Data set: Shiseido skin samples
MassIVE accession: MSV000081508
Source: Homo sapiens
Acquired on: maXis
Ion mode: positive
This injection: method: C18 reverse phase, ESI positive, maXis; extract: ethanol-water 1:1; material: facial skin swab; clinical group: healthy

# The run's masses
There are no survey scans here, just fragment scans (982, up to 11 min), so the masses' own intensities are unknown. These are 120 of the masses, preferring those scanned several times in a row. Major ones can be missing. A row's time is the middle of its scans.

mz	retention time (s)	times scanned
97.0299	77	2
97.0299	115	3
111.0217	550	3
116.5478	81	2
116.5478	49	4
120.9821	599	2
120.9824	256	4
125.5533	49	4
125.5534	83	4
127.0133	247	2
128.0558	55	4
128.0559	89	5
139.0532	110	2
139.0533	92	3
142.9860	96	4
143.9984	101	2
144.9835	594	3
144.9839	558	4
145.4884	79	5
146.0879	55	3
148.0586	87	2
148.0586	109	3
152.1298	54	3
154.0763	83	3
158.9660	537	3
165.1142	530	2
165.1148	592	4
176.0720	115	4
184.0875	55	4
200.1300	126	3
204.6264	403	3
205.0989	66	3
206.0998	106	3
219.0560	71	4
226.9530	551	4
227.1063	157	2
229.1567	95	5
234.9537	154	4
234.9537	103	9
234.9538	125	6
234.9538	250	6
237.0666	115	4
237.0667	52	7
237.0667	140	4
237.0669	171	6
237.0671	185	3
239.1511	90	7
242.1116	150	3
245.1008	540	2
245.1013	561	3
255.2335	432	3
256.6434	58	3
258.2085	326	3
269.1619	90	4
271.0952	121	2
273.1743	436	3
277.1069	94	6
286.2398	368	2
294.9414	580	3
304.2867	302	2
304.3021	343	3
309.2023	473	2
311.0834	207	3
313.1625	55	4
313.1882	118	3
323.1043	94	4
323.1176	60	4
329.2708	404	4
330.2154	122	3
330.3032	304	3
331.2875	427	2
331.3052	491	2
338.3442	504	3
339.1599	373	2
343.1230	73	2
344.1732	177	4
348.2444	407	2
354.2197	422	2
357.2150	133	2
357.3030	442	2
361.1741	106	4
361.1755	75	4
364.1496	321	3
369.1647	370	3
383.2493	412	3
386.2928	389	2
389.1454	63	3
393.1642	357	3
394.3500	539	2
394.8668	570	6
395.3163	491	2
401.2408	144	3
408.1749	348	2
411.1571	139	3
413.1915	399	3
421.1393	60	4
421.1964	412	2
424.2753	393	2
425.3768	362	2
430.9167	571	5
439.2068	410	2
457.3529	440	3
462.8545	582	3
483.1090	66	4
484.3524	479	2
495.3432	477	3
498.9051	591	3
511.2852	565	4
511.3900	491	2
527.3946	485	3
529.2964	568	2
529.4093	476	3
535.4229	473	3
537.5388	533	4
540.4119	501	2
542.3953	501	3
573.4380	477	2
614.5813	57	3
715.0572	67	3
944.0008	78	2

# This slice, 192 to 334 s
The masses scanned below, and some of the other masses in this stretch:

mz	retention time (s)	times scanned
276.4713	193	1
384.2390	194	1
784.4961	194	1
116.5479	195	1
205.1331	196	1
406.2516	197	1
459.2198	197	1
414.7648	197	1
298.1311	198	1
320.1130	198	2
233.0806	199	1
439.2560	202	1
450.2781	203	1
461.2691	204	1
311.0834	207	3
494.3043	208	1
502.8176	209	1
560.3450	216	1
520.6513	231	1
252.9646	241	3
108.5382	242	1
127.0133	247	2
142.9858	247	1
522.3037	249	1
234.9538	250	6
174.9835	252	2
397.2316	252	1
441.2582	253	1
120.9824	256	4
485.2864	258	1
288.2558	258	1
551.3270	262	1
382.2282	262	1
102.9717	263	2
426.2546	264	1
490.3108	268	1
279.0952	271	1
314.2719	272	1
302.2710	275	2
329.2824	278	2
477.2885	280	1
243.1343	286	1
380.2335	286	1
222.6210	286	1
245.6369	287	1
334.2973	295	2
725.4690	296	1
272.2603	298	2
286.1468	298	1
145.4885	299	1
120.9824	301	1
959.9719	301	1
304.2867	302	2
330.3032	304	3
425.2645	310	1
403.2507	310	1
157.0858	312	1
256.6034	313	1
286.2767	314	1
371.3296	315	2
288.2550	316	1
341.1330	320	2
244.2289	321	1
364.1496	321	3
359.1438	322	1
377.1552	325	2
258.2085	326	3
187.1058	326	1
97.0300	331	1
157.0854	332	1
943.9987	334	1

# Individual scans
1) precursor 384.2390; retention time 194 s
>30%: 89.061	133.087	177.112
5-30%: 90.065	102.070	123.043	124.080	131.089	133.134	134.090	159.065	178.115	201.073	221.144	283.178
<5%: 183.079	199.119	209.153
Low-mass fragments fit 133.134 C6H17N2O+, 89.061 C4H9O2+. Often a marker: 89.061 (polyethylene glycol unit); isomers are possible.

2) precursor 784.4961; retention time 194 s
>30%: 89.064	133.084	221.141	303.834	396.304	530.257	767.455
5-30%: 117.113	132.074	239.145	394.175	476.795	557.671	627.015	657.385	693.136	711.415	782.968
Ion formula probably C34H74NO18+. This scan alone may not settle the call.

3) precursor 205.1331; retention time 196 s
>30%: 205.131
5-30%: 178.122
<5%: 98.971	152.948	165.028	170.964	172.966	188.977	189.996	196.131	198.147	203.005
Composition C10H18N2NaO+; not identified further. This scan alone may not settle the call.

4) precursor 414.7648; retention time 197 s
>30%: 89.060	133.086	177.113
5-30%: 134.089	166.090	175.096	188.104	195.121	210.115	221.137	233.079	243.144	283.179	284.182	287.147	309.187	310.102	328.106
Low-mass fragments fit 89.060 C4H9O2+. Often a marker: 89.060 (polyethylene glycol unit); isomers are possible.

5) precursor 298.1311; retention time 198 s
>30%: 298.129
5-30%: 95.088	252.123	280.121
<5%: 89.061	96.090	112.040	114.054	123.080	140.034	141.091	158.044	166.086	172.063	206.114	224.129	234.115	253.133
Ion formula probably C14H20NO6+.
Assigned peaks: 298.129 precursor; 280.121 C14H18NO5+ loss of H2O; 252.123 C13H18NO4+ loss of CH2O2; 234.115 C13H16NO3+ loss of CH2O2 + H2O; 224.129 C12H18NO3+ loss of C2H2O3; 172.063 C7H10NO4+ loss of C7H10O2; 166.086 C9H12NO2+ loss of C5H8O4; 158.044 C6H8NO4+ loss of C8H12O2; 141.091 C8H13O2+ loss of C6H7NO4; 140.034 C6H6NO3+ loss of C8H14O3; 123.080 C8H11O+ loss of C6H9NO5; 114.054 C5H8NO2+ loss of C9H12O4; 112.040 C5H6NO2+ loss of C9H14O4; 89.061 C4H9O2+

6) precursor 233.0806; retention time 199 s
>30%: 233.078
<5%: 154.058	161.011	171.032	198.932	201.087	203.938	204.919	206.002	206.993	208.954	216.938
Ion formula probably C11H14NaO4+. Another ion of the same compound would help confirm this.

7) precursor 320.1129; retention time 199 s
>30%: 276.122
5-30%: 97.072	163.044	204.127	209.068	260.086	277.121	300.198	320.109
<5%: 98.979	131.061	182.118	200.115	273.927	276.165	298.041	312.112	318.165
Ion formula probably C14H19NNaO6+. This scan alone may not settle the call.
Assigned peaks: 320.109 precursor; 276.122 C13H19NNaO4+ loss of CO2; 182.118 C10H16NO2+ loss of C4H3NaO4

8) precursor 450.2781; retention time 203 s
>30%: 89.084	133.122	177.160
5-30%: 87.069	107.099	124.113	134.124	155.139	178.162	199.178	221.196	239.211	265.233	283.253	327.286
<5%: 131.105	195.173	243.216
Low-mass fragments fit 133.122 C7H17O2+, 124.113 C8H14N+.

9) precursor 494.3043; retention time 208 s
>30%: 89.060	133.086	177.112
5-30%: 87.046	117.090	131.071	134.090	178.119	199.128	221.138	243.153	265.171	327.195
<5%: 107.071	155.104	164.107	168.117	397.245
Low-mass fragments fit 89.060 C4H9O2+, 87.046 C4H7O2+. Often a marker: 89.060 (polyethylene glycol unit); isomers are possible.

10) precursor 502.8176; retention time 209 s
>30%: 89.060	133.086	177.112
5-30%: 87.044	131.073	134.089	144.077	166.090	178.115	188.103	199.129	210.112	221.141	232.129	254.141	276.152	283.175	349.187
Low-mass fragments fit 89.060 C4H9O2+, 87.044 C4H7O2+. Often a marker: 89.060 (polyethylene glycol unit); isomers are possible.

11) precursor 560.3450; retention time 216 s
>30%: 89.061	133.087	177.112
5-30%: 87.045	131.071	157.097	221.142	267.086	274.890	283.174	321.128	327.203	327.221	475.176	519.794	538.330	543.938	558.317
Ion formula probably C34H46N3O4+. Another ion of the same compound would help confirm this.
Assigned peaks: 157.097 C7H13N2O2+; 131.071 C6H11O3+; 87.045 C4H7O2+

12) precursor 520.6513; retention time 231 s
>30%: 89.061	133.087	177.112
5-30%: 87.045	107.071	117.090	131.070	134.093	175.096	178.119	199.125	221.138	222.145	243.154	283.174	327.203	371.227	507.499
Low-mass fragments fit 89.061 C4H9O2+, 87.045 C4H7O2+. Often a marker: 89.061 (polyethylene glycol unit); isomers are possible.

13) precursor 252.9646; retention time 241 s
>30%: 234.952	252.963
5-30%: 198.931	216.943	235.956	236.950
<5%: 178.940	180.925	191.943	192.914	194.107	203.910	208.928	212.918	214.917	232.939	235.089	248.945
Reads as inorganic or metal-containing ion.

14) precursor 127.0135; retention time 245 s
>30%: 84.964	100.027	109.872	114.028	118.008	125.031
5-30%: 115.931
Reads as inorganic or metal-containing ion. This scan alone may not settle the call.

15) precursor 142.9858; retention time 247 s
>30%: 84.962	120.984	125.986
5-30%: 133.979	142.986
Reads as inorganic or metal-containing ion. This scan alone may not settle the call.

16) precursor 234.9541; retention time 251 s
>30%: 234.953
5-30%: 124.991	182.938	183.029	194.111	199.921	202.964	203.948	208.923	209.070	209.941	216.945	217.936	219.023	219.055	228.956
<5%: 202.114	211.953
Reads as inorganic or metal-containing ion. This scan alone may not settle the call.

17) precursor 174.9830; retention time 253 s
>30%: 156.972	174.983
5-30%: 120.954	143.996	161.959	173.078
Reads as inorganic or metal-containing ion. This scan alone may not settle the call.

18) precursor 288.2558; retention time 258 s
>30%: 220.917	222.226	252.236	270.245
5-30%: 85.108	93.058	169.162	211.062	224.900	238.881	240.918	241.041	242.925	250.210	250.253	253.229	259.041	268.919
Ion formula probably C16H34NO3+. This scan alone may not settle the call. Some main peaks are unassigned, so the spectrum may be mixed.

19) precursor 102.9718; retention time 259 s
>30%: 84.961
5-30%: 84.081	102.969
Reads as inorganic or metal-containing ion. This scan alone may not settle the call.

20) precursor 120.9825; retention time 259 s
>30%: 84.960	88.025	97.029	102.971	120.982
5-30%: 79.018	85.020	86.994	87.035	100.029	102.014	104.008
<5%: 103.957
Reads as inorganic or metal-containing ion. This scan alone may not settle the call.

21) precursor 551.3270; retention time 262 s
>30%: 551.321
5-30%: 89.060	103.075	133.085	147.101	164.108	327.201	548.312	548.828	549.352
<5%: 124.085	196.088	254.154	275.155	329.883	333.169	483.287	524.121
Low-mass fragments fit 89.060 C4H9O2+. Often a marker: 89.060 (polyethylene glycol unit); isomers are possible.

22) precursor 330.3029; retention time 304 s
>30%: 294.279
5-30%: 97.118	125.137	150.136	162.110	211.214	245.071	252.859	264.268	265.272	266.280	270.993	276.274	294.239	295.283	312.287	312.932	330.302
Ion formula probably C19H40NO3+.
Assigned peaks: 330.302 precursor; 312.287 C19H38NO2+ loss of H2O; 294.279 C19H36NO+ loss of 2 H2O; 264.268 C18H34N+

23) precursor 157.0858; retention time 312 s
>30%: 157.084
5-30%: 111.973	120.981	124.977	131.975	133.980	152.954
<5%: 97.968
Reads as inorganic or metal-containing ion. This scan alone may not settle the call.

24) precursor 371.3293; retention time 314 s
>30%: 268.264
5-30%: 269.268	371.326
Ion formula probably C21H43N2O3+.
Assigned peaks: 371.326 precursor; 268.264 C17H34NO+ loss of C4H9NO2

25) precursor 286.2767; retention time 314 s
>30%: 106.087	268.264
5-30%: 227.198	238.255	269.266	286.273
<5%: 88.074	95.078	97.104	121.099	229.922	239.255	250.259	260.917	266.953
Tentatively 1-aminoheptadec-3-ene-1,2-diol, CCCCCCCCCCCCCC=CC(O)C(N)O or a related isomer (C17H35NO2, [M+H]+).
Assigned peaks: 286.273 precursor; 268.264 C17H34NO+ loss of H2O; 238.255 C16H32N+ loss of CH4O2; 227.198 C14H27O2+ loss of C3H9N; 106.087 C4H12NO2+ loss of C13H24

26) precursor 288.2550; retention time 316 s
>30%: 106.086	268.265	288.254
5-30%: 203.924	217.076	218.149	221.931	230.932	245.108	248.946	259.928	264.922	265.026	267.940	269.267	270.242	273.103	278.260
Tentatively Lauryl diethanolamide, CCCCCCCCCCCC(=O)N(CCO)CCO or a related isomer (C16H33NO3, [M+H]+).

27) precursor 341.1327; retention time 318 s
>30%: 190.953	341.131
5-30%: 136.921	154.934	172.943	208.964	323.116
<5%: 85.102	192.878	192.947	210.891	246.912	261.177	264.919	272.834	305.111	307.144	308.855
Precursor loses 2 H2O to 305.111. Low-mass fragments fit 85.102 C6H13+.

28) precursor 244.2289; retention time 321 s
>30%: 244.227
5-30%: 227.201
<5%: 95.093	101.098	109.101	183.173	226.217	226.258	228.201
Tentatively N-lauroylethanolamine, CCCCCCCCCCCC(=O)NCCO or a related isomer (C14H29NO2, [M+H]+).
Assigned peaks: 244.227 precursor; 227.201 C14H27O2+ loss of NH3; 226.217 C14H28NO+ loss of H2O; 183.173 C12H23O+ loss of C2H7NO; 109.101 C8H13+; 101.098 C6H13O+ loss of C8H17NO

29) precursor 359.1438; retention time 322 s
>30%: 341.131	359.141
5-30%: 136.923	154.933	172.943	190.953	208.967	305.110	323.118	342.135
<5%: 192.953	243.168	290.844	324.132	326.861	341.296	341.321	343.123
Precursor loses H2O to 341.131, 3 H2O to 305.110.

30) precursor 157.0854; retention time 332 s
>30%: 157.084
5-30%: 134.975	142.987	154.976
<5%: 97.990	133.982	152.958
Reads as inorganic or metal-containing ion. This scan alone may not settle the call.

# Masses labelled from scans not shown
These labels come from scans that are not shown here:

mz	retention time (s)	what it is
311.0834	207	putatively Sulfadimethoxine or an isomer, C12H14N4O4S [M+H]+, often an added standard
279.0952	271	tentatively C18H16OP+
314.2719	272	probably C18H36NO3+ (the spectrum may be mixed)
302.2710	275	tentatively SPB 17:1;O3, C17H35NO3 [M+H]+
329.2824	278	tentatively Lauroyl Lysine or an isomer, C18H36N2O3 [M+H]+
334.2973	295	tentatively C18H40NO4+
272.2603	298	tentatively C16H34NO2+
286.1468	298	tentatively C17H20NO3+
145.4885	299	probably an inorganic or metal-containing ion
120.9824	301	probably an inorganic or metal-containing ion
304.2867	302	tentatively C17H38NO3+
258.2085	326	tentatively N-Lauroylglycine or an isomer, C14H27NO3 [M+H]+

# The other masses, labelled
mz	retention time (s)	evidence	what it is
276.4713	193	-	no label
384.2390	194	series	likely a PEG-type polymer or detergent, in a series with steps of C2H4O
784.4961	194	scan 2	tentatively C34H74NO18+
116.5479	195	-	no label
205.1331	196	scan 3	probably C10H18N2NaO+
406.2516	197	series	likely a PEG-type polymer or detergent, in a series with steps of C2H4O
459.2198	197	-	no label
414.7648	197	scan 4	no label
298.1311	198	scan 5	tentatively C14H20NO6+
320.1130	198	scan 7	tentatively C14H19NNaO6+
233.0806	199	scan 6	tentatively C11H14NaO4+
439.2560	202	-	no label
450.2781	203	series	likely a PEG-type polymer or detergent, in a series with steps of C2H4O
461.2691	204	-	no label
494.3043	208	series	likely a PEG-type polymer or detergent, in a series with steps of C2H4O
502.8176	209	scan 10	no label
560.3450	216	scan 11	tentatively C34H46N3O4+
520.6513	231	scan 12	no label
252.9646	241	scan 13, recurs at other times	probably an inorganic or metal-containing ion (perhaps background, or a peak's tail)
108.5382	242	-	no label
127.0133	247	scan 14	probably an inorganic or metal-containing ion
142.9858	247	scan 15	probably an inorganic or metal-containing ion
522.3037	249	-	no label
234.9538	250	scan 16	probably an inorganic or metal-containing ion
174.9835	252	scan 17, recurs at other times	probably an inorganic or metal-containing ion (perhaps background, or a peak's tail)
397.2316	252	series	likely a PEG-type polymer or detergent, in a series with steps of C2H4O
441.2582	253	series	likely a PEG-type polymer or detergent, in a series with steps of C2H4O
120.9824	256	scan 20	probably an inorganic or metal-containing ion
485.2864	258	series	likely a PEG-type polymer or detergent, in a series with steps of C2H4O
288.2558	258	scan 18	tentatively C16H34NO3+ (the spectrum may be mixed)
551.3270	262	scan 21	no label
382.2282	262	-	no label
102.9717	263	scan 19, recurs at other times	probably an inorganic or metal-containing ion (perhaps background, or a peak's tail)
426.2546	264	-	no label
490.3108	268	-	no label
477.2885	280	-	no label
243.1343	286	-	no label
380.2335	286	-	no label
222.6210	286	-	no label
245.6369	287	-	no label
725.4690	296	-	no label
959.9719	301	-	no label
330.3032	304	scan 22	tentatively C19H40NO3+
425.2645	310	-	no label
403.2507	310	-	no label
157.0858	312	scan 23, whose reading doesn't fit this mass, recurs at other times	no label (perhaps background, or a peak's tail)
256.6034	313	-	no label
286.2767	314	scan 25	tentatively 1-aminoheptadec-3-ene-1,2-diol or an isomer, C17H35NO2 [M+H]+
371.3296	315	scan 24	tentatively C21H43N2O3+
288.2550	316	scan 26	tentatively Lauryl diethanolamide or an isomer, C16H33NO3 [M+H]+, usually a lab contaminant
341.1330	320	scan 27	no label
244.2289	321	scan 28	tentatively N-lauroylethanolamine or an isomer, C14H29NO2 [M+H]+
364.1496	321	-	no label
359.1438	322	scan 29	no label
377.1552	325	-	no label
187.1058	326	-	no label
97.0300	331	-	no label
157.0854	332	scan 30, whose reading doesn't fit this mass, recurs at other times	no label (perhaps background, or a peak's tail)
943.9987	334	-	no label